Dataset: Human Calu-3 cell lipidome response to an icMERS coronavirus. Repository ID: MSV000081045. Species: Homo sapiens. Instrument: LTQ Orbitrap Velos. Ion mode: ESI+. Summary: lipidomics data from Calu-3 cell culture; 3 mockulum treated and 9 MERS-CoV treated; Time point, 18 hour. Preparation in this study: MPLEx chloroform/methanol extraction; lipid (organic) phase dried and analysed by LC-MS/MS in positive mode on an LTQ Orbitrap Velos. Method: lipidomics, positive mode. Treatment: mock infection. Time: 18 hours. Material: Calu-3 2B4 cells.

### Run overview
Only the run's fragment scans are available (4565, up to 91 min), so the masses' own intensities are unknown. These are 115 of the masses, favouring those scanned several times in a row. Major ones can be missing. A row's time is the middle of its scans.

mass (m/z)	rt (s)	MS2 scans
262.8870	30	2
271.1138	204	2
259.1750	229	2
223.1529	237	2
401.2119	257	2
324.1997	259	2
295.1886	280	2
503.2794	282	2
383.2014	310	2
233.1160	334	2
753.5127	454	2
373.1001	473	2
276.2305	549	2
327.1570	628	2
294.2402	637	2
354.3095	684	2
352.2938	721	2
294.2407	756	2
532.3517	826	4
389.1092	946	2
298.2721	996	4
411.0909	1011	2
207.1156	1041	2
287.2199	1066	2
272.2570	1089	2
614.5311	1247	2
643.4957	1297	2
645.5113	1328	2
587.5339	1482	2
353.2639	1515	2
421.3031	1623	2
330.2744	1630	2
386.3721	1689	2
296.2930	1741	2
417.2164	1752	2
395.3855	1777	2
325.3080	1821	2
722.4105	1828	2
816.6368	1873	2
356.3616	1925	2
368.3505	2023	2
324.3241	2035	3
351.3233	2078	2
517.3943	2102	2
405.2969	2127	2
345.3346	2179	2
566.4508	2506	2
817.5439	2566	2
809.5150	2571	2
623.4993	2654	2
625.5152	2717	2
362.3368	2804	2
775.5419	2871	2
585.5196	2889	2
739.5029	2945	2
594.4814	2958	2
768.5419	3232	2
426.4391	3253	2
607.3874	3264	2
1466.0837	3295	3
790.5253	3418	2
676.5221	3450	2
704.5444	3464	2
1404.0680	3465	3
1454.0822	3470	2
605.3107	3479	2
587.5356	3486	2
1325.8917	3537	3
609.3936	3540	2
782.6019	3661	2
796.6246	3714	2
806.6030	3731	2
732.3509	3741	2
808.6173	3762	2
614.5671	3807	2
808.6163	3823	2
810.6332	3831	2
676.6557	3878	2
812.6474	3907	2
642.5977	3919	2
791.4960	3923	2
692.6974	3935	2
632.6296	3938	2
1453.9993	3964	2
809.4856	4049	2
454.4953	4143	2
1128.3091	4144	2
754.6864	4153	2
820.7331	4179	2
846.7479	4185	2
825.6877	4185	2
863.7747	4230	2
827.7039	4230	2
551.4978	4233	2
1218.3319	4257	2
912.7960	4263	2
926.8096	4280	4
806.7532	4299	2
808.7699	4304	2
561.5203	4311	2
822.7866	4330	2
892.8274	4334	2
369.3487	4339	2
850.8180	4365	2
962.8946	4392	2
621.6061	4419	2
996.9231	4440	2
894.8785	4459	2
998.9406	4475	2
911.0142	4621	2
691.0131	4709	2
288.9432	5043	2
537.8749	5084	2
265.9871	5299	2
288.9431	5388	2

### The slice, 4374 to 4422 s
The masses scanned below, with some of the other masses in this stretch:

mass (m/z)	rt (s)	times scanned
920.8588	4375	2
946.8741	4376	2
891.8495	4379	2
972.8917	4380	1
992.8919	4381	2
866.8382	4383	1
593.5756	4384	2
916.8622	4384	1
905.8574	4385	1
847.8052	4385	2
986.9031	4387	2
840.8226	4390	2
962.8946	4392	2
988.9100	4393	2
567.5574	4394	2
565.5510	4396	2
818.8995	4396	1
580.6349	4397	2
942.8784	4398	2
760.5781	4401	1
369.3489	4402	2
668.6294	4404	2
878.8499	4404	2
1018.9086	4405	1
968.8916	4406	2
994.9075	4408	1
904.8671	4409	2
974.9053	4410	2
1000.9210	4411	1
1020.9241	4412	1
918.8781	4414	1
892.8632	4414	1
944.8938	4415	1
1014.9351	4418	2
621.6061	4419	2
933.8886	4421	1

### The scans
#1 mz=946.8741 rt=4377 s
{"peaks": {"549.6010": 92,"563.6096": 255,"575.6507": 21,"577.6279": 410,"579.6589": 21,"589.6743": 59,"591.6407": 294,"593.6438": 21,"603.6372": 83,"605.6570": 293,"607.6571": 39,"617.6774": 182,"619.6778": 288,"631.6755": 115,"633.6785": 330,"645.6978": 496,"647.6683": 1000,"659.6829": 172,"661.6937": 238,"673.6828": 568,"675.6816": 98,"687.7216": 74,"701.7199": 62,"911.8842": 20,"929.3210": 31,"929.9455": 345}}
Composition C60H116NO6+; not identified further. Class: Glycerolipids.
Peak formulas, by exact mass: 563.6096 C39H79O+ | 577.6279 C40H81O+ | 591.6407 C41H83O+ | 605.6570 C42H85O+ | 631.6755 C44H87O+ | 647.6683 C44H87O2+ | 673.6828 C46H89O2+

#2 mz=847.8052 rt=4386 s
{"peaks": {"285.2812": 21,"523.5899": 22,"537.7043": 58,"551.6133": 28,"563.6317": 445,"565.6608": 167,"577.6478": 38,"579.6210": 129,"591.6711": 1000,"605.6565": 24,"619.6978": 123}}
Tentative composition C55H107O5+. This scan alone may not settle the call. Much of the strong signal is not assigned to this ion.

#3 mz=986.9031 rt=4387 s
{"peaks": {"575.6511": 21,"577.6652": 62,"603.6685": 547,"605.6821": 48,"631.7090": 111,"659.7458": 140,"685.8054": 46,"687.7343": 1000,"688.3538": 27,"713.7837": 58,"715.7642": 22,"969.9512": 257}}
Composition C63H120NO6+; not identified further. Class: Glycerolipids.
Peak formulas, by exact mass: 577.6652 C41H85+ | 631.7090 C45H91+ | 687.7343 C48H95O+

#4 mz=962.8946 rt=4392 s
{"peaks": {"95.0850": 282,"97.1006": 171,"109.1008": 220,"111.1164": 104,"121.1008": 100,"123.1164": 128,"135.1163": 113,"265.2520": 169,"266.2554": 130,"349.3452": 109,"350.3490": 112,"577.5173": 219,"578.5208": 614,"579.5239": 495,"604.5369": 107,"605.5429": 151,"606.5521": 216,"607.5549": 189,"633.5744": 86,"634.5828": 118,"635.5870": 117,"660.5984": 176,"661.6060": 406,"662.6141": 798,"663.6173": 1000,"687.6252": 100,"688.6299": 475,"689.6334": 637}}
Tentative composition C61H118NO6+. What was isolated is the M+2 isotope of that ion.

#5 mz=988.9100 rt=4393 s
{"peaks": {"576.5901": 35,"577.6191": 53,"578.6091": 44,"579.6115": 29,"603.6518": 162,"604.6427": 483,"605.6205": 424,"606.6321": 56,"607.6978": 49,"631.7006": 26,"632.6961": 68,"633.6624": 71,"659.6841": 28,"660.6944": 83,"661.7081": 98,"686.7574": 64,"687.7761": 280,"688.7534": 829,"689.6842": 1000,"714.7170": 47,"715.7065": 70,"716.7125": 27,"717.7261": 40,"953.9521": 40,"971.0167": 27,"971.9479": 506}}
Tentative composition C63H120NO6+. What was isolated is the M+2 isotope of that ion.

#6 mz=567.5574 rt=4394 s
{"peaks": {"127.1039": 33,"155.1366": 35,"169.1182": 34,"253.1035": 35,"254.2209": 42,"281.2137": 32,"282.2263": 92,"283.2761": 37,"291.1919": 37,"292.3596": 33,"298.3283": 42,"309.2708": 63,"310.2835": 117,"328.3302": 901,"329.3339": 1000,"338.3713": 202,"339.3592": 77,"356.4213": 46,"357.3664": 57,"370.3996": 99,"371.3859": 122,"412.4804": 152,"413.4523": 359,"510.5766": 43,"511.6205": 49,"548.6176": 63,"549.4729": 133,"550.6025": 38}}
Tentative composition C39H71N2+. This scan alone may not settle the call.

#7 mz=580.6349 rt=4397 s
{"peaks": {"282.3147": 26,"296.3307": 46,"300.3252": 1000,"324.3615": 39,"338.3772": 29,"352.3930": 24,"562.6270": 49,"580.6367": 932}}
Ion C39H82NO+, likely [M+H]+ of C39H81NO; structure open. Class: Organonitrogen compounds.
Peak formulas, by exact mass: 296.3307 C20H42N+ | 300.3252 C19H42NO+ | 562.6270 C39H80N+ loss of H2O | 580.6367 precursor

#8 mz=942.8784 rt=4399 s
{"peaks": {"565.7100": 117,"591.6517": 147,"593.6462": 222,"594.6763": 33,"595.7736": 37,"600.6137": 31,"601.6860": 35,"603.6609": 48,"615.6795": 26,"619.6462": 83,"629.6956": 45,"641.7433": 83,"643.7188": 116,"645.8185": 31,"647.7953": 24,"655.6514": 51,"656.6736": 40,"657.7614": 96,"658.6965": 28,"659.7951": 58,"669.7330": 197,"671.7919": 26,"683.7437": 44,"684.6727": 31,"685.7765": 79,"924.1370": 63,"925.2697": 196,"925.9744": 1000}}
Tentative composition C61H116NO5+. This scan alone may not settle the call.

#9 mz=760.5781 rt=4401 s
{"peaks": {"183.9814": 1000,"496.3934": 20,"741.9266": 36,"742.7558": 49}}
Tentative composition C42H83NO8P+. This scan alone may not settle the call. Much of the strong signal is not assigned to this ion.

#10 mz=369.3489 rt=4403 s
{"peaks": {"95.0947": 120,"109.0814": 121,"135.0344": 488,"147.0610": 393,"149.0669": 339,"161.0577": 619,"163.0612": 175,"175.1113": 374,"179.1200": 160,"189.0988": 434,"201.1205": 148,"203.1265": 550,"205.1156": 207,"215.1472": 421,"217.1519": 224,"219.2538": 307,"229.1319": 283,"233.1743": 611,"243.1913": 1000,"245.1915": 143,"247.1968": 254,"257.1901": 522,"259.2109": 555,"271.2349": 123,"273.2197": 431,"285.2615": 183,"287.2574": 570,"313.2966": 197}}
Composition C27H45+; not identified further. This scan alone may not settle the call. Much of the strong signal is not assigned to this ion.

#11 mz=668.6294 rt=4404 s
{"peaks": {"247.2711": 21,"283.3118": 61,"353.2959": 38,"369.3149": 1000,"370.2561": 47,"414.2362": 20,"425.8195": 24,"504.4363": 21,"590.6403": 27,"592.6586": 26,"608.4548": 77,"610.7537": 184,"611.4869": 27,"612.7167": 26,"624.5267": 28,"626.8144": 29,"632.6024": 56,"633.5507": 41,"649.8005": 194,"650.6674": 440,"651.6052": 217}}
Tentative composition C45H82NO2+.
Peak formulas, by exact mass: 369.3149 C26H41O+ | 651.6052 C45H79O2+ loss of NH3
Candidates for C45H78O2 [M+NH4]+, with the chance of each: CCCCCC=CCC=CCCCCCCCC(=O)OC1CCC2(C)C(CCC3C2CCC2(C)C(C(C)CCCC(C)C)CCC32)C1 (0.08) | CCCCCCC=CCCCCCCCC(=O)OC1CCC2(C)C(=CCC3C2CCC2(C)C(C(C)CCC(CC)C(C)C)CCC32)C1 (0.04) | something else (0.88)

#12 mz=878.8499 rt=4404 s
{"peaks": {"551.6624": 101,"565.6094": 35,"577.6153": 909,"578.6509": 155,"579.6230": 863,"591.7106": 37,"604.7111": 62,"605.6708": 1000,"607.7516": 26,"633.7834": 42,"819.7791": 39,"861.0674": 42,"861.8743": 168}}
Tentative composition C56H112NO5+. This scan alone may not settle the call.

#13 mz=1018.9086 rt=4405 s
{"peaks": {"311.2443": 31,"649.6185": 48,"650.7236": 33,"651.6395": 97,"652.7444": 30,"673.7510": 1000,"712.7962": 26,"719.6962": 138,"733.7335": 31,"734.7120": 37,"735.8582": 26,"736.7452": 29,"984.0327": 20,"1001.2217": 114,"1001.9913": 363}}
Tentative composition C67H120NO5+. This scan alone may not settle the call.

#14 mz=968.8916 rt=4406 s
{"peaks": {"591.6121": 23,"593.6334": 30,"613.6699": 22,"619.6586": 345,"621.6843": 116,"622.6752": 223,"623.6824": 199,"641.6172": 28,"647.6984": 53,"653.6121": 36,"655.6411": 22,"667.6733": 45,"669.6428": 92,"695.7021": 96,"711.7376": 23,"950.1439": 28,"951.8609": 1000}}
Tentative composition C63H118NO5+. This scan alone may not settle the call.

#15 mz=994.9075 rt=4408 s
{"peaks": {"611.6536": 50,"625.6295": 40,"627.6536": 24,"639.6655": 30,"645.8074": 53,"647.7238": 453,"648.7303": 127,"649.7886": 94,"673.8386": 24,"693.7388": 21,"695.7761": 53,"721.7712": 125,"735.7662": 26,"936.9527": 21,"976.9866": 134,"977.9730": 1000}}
Tentative composition C65H120NO5+. Another ion of the same compound would help confirm this.

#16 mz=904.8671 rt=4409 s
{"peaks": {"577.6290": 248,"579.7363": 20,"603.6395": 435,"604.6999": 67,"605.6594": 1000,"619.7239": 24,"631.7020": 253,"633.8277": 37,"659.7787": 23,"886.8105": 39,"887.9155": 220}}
Tentative composition C58H114NO5+. This scan alone may not settle the call.
Peak formulas, by exact mass: 577.6290 C40H81O+ | 603.6395 C42H83O+ | 605.6594 C42H85O+

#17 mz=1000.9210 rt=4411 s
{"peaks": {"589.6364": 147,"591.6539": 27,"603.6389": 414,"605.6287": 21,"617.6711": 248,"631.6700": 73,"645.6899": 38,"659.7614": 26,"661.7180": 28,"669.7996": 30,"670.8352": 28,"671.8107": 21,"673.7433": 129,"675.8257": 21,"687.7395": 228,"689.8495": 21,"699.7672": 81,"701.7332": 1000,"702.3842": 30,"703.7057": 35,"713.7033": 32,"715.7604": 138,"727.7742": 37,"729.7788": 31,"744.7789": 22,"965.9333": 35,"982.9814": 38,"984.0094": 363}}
Tentative composition C64H122NO6+.

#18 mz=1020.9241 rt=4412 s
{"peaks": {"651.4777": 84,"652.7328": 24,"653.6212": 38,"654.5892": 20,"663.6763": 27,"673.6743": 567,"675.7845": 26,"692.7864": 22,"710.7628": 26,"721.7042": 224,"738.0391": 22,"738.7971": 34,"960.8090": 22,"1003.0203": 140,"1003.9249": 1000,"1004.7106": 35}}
Tentative composition C67H122NO5+. This scan alone may not settle the call.
Peak formulas, by exact mass: 721.7042 C47H93O4+ | 1003.9249 C67H121NO4+•

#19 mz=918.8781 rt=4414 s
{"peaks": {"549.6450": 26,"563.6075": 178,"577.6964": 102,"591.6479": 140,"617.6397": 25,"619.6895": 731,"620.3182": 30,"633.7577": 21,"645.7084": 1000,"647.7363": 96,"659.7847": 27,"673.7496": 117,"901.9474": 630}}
Tentative composition C59H116NO5+. This scan alone may not settle the call.

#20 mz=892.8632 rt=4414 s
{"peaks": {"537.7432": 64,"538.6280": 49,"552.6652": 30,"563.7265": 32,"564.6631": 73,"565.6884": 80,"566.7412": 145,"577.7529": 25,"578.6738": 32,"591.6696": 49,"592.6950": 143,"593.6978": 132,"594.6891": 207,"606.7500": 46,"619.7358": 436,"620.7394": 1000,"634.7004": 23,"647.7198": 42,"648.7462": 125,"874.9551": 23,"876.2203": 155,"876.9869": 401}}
Tentative composition C57H114NO5+. This scan alone may not settle the call.

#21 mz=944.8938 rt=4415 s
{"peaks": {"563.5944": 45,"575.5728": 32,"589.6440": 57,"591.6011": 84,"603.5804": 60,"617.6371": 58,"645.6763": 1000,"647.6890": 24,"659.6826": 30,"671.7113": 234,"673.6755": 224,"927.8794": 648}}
Tentative composition C61H118NO5+. This scan alone may not settle the call.

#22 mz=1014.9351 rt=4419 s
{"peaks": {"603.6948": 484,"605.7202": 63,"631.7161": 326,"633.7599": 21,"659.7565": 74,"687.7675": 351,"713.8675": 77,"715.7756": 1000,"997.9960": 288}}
Tentative composition C65H124NO6+. This scan alone may not settle the call.

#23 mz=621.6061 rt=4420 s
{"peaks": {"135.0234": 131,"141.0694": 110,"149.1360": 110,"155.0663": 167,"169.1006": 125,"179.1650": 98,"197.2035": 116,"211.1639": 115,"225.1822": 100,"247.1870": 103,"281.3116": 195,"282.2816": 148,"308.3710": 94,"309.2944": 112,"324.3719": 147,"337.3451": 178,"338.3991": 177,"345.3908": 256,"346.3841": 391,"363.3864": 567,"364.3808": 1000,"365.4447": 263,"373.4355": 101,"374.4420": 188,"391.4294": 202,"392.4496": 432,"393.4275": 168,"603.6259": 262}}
Low-mass fragments fit 169.1006 C13H13+, 141.0694 C11H9+.

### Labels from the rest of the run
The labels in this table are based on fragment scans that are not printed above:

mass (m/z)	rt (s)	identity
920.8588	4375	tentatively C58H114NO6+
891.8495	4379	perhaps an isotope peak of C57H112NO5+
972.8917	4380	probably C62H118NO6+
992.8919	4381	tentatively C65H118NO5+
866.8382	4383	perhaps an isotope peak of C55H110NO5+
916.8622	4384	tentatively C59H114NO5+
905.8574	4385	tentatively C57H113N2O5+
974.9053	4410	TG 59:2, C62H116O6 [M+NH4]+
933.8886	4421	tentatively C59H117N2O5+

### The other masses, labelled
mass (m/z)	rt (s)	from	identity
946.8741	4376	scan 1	C60H116NO6+
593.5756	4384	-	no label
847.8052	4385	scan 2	tentatively C55H107O5+ (the spectrum may be mixed)
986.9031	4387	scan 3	C63H120NO6+
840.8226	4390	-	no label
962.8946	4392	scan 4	perhaps an isotope peak of C61H118NO6+
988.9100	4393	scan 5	perhaps an isotope peak of C63H120NO6+
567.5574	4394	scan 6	tentatively C39H71N2+
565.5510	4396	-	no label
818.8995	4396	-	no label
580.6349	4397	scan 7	probably C39H81NO [M+H]+
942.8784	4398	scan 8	tentatively C61H116NO5+
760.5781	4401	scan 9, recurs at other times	tentatively C42H83NO8P+ (the spectrum may be mixed) (perhaps background, or a peak's tail)
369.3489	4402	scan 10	probably C27H45+ (the spectrum may be mixed)
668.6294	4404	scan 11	tentatively C45H82NO2+
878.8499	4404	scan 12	tentatively C56H112NO5+
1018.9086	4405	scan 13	tentatively C67H120NO5+
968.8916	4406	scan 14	tentatively C63H118NO5+
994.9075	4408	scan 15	tentatively C65H120NO5+
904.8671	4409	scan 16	tentatively C58H114NO5+
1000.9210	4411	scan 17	tentatively C64H122NO6+
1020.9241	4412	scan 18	tentatively C67H122NO5+
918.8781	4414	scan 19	tentatively C59H116NO5+
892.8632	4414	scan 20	tentatively C57H114NO5+
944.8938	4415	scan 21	tentatively C61H118NO5+
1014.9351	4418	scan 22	tentatively C65H124NO6+
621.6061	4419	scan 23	no label